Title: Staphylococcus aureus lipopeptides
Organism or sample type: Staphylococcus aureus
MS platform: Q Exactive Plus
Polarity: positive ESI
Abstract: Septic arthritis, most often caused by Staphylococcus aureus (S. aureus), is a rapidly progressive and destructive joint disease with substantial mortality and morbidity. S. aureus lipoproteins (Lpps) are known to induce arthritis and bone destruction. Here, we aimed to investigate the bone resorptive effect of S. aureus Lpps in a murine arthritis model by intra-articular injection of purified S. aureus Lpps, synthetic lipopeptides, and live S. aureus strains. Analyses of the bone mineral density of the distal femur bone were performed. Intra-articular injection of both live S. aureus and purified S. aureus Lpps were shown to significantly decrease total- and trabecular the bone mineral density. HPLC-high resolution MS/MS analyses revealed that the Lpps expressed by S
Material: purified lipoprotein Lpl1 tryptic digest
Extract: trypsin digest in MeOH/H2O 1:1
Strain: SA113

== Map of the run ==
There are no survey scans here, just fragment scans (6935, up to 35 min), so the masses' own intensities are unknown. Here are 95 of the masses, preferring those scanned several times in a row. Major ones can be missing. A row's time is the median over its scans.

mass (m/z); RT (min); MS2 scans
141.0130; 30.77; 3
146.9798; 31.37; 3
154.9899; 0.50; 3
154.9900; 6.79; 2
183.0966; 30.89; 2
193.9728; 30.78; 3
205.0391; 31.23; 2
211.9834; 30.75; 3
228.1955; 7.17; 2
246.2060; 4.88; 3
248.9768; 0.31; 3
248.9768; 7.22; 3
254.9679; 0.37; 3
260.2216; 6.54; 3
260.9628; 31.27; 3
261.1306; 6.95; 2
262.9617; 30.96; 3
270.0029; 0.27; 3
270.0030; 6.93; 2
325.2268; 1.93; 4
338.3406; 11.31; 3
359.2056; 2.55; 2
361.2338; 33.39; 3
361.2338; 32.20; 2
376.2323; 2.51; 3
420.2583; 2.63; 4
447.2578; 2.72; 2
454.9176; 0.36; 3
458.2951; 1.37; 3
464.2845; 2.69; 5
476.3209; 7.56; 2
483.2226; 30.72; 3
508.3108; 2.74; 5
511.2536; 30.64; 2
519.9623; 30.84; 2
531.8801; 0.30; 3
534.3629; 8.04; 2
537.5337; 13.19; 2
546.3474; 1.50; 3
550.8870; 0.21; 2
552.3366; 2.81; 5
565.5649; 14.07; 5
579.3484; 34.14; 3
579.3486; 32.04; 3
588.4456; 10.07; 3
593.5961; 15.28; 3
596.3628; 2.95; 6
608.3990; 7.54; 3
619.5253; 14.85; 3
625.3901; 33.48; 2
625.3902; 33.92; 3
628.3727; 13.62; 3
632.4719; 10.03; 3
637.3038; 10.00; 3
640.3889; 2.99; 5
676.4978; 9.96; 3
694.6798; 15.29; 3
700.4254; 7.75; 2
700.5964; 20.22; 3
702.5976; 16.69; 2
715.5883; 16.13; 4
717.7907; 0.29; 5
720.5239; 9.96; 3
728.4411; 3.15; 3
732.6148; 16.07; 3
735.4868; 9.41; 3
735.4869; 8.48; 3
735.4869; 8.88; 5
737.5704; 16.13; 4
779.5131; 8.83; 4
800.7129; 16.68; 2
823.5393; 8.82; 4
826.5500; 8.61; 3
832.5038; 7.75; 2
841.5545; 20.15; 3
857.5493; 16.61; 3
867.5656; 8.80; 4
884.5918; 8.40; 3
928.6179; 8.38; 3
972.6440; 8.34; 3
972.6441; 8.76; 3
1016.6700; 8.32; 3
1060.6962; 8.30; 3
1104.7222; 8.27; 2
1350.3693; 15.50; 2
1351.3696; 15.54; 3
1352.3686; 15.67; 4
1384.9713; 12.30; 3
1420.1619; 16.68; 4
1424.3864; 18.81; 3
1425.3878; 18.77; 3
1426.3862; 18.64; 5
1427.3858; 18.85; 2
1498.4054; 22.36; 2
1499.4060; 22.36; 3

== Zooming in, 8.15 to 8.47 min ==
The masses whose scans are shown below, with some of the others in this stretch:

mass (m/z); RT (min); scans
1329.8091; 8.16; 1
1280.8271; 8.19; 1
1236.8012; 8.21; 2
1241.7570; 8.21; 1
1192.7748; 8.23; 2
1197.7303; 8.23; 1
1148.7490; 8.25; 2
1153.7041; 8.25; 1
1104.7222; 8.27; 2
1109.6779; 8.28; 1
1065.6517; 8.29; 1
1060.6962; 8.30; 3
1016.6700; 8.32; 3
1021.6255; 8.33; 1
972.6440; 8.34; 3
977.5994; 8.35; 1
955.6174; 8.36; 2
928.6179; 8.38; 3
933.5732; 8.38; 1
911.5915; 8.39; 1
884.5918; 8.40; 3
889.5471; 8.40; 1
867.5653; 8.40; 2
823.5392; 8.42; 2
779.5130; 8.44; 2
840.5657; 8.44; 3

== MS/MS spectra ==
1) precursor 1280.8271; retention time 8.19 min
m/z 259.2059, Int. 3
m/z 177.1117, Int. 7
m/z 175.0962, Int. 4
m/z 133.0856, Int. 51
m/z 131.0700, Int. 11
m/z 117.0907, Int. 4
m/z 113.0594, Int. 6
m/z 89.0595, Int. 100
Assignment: Small ions: 133.0856 C6H13O3+, 131.0700 C6H11O3+, 113.0594 C6H9O2+, 89.0595 C4H9O2+. Possible markers: 133.0856 (polyethylene glycol unit), 89.0595 (polyethylene glycol unit). Formula: undetermined. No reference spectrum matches.

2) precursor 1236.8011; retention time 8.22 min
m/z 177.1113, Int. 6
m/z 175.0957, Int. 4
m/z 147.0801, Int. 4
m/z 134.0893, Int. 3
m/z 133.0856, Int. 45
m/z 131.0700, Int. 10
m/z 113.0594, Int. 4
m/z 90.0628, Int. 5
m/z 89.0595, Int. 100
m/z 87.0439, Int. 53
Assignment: Small ions: 133.0856 C6H13O3+, 131.0700 C6H11O3+, 89.0595 C4H9O2+, 87.0439 C4H7O2+. Possible markers: 133.0856 (polyethylene glycol unit), 89.0595 (polyethylene glycol unit). Formula: undetermined. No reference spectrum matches.

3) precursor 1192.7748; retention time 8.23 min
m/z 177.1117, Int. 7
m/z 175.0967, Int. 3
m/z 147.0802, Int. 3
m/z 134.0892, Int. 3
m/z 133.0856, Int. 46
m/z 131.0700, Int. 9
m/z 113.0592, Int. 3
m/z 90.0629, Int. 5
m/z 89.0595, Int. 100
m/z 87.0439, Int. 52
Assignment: Small ions: 133.0856 C6H13O3+, 131.0700 C6H11O3+, 89.0595 C4H9O2+, 87.0439 C4H7O2+. Possible markers: 133.0856 (polyethylene glycol unit), 89.0595 (polyethylene glycol unit). Formula: undetermined. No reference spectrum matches.

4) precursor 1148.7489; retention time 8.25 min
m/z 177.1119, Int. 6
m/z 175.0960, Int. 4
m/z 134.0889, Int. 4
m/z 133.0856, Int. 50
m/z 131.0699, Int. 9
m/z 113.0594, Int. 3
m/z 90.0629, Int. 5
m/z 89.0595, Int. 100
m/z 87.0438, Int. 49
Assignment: Small ions: 133.0856 C6H13O3+, 131.0699 C6H11O3+, 89.0595 C4H9O2+, 87.0438 C4H7O2+. Possible markers: 133.0856 (polyethylene glycol unit), 89.0595 (polyethylene glycol unit). Formula: undetermined. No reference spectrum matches.

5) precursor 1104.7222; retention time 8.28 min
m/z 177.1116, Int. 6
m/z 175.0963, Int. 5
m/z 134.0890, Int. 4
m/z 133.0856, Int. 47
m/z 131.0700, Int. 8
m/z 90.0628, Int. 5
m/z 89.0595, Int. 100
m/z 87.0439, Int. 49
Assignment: Tentatively CC(C)(C)CC(C)(C)c1ccc(OCCOCCOCCOCCOCCOCCOCCOCCOCCOCCOCCOCCOCCOCCOCCOCCOCCOCCOCCOCCO)cc1 (C54H102O21, [M+NH4]+).
Assigned peaks: 87.0439 C4H7O2+ | 89.0595 C4H9O2+ | 131.0700 C6H11O3+ | 133.0856 C6H13O3+ | 175.0963 C8H15O4+ | 177.1116 C8H17O4+
Chance of each structure for C54H102O21 [M+NH4]+: CC(C)(C)CC(C)(C)c1ccc(OCCOCCOCCOCCOCCOCCOCCOCCOCCOCCOCCOCCOCCOCCOCCOCCOCCOCCOCCOCCO)cc1 0.52 | CCCCCCCCc1ccc(OCCOCCOCCOCCOCCOCCOCCOCCOCCOCCOCCOCCOCCOCCOCCOCCOCCOCCOCCOCCO)cc1 0.06 | not listed 0.42

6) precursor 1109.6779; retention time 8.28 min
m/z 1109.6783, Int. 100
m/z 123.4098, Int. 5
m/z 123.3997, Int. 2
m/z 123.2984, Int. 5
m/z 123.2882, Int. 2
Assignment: Elutes with scan 5, and together they fit one molecule, C54H102O21, as [M+NH4]+ there and [M+Na]+ here. So this ion is probably C54H102NaO21+.

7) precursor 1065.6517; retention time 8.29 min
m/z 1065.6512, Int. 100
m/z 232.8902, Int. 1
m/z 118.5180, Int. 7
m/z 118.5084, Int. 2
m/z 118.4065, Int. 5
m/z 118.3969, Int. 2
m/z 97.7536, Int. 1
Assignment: Best ion formula, uncertain: C52H98NaO20+. This ion alone may not settle the call.

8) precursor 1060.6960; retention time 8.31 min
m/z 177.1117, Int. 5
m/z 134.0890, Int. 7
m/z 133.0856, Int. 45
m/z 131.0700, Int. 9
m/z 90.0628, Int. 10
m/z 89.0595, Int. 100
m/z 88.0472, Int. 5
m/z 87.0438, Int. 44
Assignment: Tentatively CC(C)(C)CC(C)(C)c1ccc(OCCOCCOCCOCCOCCOCCOCCOCCOCCOCCOCCOCCOCCOCCOCCOCCOCCOCCOCCO)cc1 (C52H98O20, [M+NH4]+).
Assigned peaks: 87.0438 C4H7O2+ | 89.0595 C4H9O2+ | 131.0700 C6H11O3+ | 133.0856 C6H13O3+ | 177.1117 C8H17O4+
Chance of each structure for C52H98O20 [M+NH4]+: CC(C)(C)CC(C)(C)c1ccc(OCCOCCOCCOCCOCCOCCOCCOCCOCCOCCOCCOCCOCCOCCOCCOCCOCCOCCOCCO)cc1 0.51 | CCCCCCCCc1ccc(OCCOCCOCCOCCOCCOCCOCCOCCOCCOCCOCCOCCOCCOCCOCCOCCOCCOCCOCCO)cc1 0.11 | not listed 0.38

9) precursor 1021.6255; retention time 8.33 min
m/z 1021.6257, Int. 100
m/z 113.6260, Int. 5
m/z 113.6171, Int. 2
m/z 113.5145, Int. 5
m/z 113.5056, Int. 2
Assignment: Best ion formula, uncertain: C50H94NaO19+. This ion alone may not settle the call.

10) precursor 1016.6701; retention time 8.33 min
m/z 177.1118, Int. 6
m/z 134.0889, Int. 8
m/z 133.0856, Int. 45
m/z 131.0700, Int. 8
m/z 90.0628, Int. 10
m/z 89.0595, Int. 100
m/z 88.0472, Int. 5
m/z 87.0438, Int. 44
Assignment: Ion C50H98NO19+, likely [M+NH4]+ of C50H94O19; structure open.
Assigned peaks: 87.0438 C4H7O2+ | 89.0595 C4H9O2+ | 131.0700 C6H11O3+ | 133.0856 C6H13O3+ | 177.1118 C8H17O4+
Chance of each structure for C50H94O19 [M+NH4]+: CC(C)(C)CC(C)(C)c1ccc(OCCOCCOCCOCCOCCOCCOCCOCCOCCOCCOCCOCCOCCOCCOCCOCCOCCOCCO)cc1 0.48 | CCCCCCCCc1ccc(OCCOCCOCCOCCOCCOCCOCCOCCOCCOCCOCCOCCOCCOCCOCCOCCOCCOCCO)cc1 0.21 | not listed 0.31

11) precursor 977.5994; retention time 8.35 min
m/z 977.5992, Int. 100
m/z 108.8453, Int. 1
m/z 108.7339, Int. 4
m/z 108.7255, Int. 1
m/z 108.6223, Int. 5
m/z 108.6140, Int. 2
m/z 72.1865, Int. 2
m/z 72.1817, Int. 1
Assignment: Best ion formula, uncertain: C48H90NaO18+. This ion alone may not settle the call.

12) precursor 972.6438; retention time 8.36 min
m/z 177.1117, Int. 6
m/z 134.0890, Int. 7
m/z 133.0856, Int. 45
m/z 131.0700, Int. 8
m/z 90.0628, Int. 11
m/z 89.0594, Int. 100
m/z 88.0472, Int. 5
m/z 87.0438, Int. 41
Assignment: Best ion formula, uncertain: C48H94NO18+.
Assigned peaks: 87.0438 C4H7O2+ | 89.0594 C4H9O2+ | 131.0700 C6H11O3+ | 133.0856 C6H13O3+ | 177.1117 C8H17O4+

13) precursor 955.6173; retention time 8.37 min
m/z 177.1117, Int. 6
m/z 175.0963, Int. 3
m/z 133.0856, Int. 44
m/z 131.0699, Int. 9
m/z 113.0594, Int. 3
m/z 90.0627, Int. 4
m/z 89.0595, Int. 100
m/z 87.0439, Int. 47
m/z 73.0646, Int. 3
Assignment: Tentatively CC(C)(C)CC(C)(C)c1ccc(OCCOCCOCCOCCOCCOCCOCCOCCOCCOCCOCCOCCOCCOCCOCCOCCOCCO)cc1 or a related isomer (C48H90O18, [M+H]+).
Assigned peaks: 87.0439 C4H7O2+ | 89.0595 C4H9O2+ | 131.0699 C6H11O3+ | 133.0856 C6H13O3+ | 177.1117 C8H17O4+
Chance of each structure for C48H90O18 [M+H]+: CC(C)(C)CC(C)(C)c1ccc(OCCOCCOCCOCCOCCOCCOCCOCCOCCOCCOCCOCCOCCOCCOCCOCCOCCO)cc1 0.36 | CCCCCCCCc1ccc(OCCOCCOCCOCCOCCOCCOCCOCCOCCOCCOCCOCCOCCOCCOCCOCCOCCO)cc1 0.06 | not listed 0.58

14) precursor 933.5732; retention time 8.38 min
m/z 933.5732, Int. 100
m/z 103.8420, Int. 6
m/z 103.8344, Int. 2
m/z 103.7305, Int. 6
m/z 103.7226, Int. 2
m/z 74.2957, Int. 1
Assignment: Best ion formula, uncertain: C46H86NaO17+. This ion alone may not settle the call.

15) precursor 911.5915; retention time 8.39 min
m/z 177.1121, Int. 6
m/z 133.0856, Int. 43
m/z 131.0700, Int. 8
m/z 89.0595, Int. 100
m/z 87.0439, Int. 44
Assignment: Best ion formula, uncertain: C46H87O17+.
Assigned peaks: 87.0439 C4H7O2+ | 89.0595 C4H9O2+ | 131.0700 C6H11O3+ | 133.0856 C6H13O3+ | 177.1121 C8H17O4+

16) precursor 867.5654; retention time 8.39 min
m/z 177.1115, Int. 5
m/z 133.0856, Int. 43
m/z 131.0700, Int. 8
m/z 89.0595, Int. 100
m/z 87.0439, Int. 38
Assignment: Best ion formula, uncertain: C44H83O16+.
Assigned peaks: 87.0439 C4H7O2+ | 89.0595 C4H9O2+ | 131.0700 C6H11O3+ | 133.0856 C6H13O3+ | 177.1115 C8H17O4+
Chance of each structure for C44H82O16 [M+H]+: CC(C)(C)CC(C)(C)c1ccc(OCCOCCOCCOCCOCCOCCOCCOCCOCCOCCOCCOCCOCCOCCOCCO)cc1 0.41 | CCCCCCCCc1ccc(OCCOCCOCCOCCOCCOCCOCCOCCOCCOCCOCCOCCOCCOCCOCCO)cc1 0.13 | not listed 0.46

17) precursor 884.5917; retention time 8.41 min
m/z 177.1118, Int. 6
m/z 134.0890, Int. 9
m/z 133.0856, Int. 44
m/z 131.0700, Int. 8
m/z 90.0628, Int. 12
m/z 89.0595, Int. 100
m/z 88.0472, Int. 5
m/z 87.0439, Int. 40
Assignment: Best ion formula, uncertain: C44H86NO16+.
Assigned peaks: 87.0439 C4H7O2+ | 89.0595 C4H9O2+ | 131.0700 C6H11O3+ | 133.0856 C6H13O3+ | 177.1118 C8H17O4+
Chance of each structure for C44H82O16 [M+NH4]+: CC(C)(C)CC(C)(C)c1ccc(OCCOCCOCCOCCOCCOCCOCCOCCOCCOCCOCCOCCOCCOCCOCCO)cc1 0.43 | not listed 0.57

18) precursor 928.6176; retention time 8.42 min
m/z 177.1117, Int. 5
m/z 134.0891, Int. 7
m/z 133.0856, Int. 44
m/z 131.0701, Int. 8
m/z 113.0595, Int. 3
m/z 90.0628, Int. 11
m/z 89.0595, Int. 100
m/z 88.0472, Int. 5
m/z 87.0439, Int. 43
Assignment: Ion C46H90NO17+, likely [M+NH4]+ of C46H86O17; structure open.
Assigned peaks: 87.0439 C4H7O2+ | 89.0595 C4H9O2+ | 131.0701 C6H11O3+ | 133.0856 C6H13O3+ | 177.1117 C8H17O4+
Chance of each structure for C46H86O17 [M+NH4]+: CC(C)(C)CC(C)(C)c1ccc(OCCOCCOCCOCCOCCOCCOCCOCCOCCOCCOCCOCCOCCOCCOCCOCCO)cc1 0.41 | CCCCCCCCc1ccc(OCCOCCOCCOCCOCCOCCOCCOCCOCCOCCOCCOCCOCCOCCOCCOCCO)cc1 0.06 | not listed 0.53

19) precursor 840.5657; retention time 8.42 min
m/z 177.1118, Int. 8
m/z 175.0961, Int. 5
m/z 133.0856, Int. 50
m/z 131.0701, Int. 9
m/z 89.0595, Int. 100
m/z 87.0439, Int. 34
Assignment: Ion C42H82NO15+, likely [M+NH4]+ of C42H78O15; structure open.
Assigned peaks: 87.0439 C4H7O2+ | 89.0595 C4H9O2+ | 131.0701 C6H11O3+ | 133.0856 C6H13O3+ | 175.0961 C8H15O4+ | 177.1118 C8H17O4+
Chance of each structure for C42H78O15 [M+NH4]+: Triton X-100.14, CC(C)(C)CC(C)(C)c1ccc(OCCOCCOCCOCCOCCOCCOCCOCCOCCOCCOCCOCCOCCOCCO)cc1 0.32 | CCCCCCCCc1ccc(OCCOCCOCCOCCOCCOCCOCCOCCOCCOCCOCCOCCOCCOCCO)cc1 0.27 | not listed 0.41

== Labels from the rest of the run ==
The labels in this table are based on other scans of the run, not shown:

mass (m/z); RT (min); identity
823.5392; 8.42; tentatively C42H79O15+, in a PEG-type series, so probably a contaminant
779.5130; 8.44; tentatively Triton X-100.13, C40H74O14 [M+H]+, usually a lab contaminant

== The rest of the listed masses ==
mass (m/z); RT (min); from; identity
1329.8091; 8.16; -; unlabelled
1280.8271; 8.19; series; probably a PEG-type polymer or detergent, in a series 44.026 Da apart in neutral mass
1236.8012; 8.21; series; probably a PEG-type polymer or detergent, in a series 44.026 Da apart in neutral mass
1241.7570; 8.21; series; probably a PEG-type polymer or detergent, in a series 44.026 Da apart in neutral mass
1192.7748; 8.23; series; probably a PEG-type polymer or detergent, in a series 44.026 Da apart in neutral mass
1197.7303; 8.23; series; probably a PEG-type polymer or detergent, in a series 44.026 Da apart in neutral mass
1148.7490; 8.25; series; probably a PEG-type polymer or detergent, in a series 44.026 Da apart in neutral mass
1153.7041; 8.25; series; probably a PEG-type polymer or detergent, in a series 44.026 Da apart in neutral mass
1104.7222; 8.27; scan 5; tentatively CC(C)(C)CC(C)(C)c1ccc(OCCOCCOCCOCCOCCOCCOCCOCCOCCOCCOCCOCCOCCOCCOCCOCCOCCOCCOCCOCCO)cc1, C54H102O21 [M+NH4]+, usually a lab contaminant
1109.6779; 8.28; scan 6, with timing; probably [M+Na]+ of the molecule that gives 1104.7222 (C54H102O21), usually a lab contaminant
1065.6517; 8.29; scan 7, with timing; probably [M+Na]+ of the molecule that gives 1060.6962 (C52H98O20), usually a lab contaminant
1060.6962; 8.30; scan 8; tentatively CC(C)(C)CC(C)(C)c1ccc(OCCOCCOCCOCCOCCOCCOCCOCCOCCOCCOCCOCCOCCOCCOCCOCCOCCOCCOCCO)cc1, C52H98O20 [M+NH4]+, usually a lab contaminant
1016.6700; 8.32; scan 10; probably C50H94O19 [M+NH4]+, in a PEG-type series, so probably a contaminant
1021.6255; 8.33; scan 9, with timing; probably [M+Na]+ of the molecule that gives 1016.6700 (C50H94O19), in a PEG-type series, so probably a contaminant
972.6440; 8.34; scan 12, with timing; probably [M+NH4]+ of the molecule that gives 955.6174 (C48H90O18), usually a lab contaminant
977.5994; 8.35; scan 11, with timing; probably [M+Na]+ of the molecule that gives 955.6174 (C48H90O18), usually a lab contaminant
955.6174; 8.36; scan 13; tentatively CC(C)(C)CC(C)(C)c1ccc(OCCOCCOCCOCCOCCOCCOCCOCCOCCOCCOCCOCCOCCOCCOCCOCCOCCO)cc1 or an isomer, C48H90O18 [M+H]+, usually a lab contaminant
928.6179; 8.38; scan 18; probably C46H86O17 [M+NH4]+, in a PEG-type series, so probably a contaminant
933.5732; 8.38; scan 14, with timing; probably [M+Na]+ of the molecule that gives 928.6179 (C46H86O17), in a PEG-type series, so probably a contaminant
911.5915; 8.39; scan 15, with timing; probably [M+H]+ of the molecule that gives 928.6179 (C46H86O17), in a PEG-type series, so probably a contaminant
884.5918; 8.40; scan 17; tentatively C44H86NO16+, in a PEG-type series, so probably a contaminant
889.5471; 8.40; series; probably a PEG-type polymer or detergent, in a series 44.026 Da apart in neutral mass
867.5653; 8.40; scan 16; tentatively C44H83O16+, in a PEG-type series, so probably a contaminant
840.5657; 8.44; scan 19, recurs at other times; probably C42H78O15 [M+NH4]+ (perhaps background, or a peak's tail)

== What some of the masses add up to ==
- At 8.27 min, 2 masses probably come from one molecule, tentatively CC(C)(C)CC(C)(C)c1ccc(OCCOCCOCCOCCOCCOCCOCCOCCOCCOCCOCCOCCOCCOCCOCCOCCOCCOCCOCCOCCO)cc1 (C54H102O21), usually a lab contaminant: 1104.7222 [M+NH4]+ and 1109.6779 [M+Na]+.
- At 8.30 min, 2 masses probably come from one molecule, tentatively CC(C)(C)CC(C)(C)c1ccc(OCCOCCOCCOCCOCCOCCOCCOCCOCCOCCOCCOCCOCCOCCOCCOCCOCCOCCOCCO)cc1 (C52H98O20), usually a lab contaminant: 1060.6962 [M+NH4]+ and 1065.6517 [M+Na]+.
- At 8.32 min, 2 masses probably come from one molecule, C50H94O19, in a PEG-type series, so probably a contaminant: 1016.6700 [M+NH4]+ and 1021.6255 [M+Na]+.
- At 8.36 min, 3 masses probably come from one molecule, tentatively CC(C)(C)CC(C)(C)c1ccc(OCCOCCOCCOCCOCCOCCOCCOCCOCCOCCOCCOCCOCCOCCOCCOCCOCCO)cc1 or an isomer (C48H90O18), usually a lab contaminant: 955.6174 [M+H]+, 977.5994 [M+Na]+ and 972.6440 [M+NH4]+.
- At 8.38 min, 3 masses probably come from one molecule, C46H86O17, in a PEG-type series, so probably a contaminant: 928.6179 [M+NH4]+, 911.5915 [M+H]+ and 933.5732 [M+Na]+.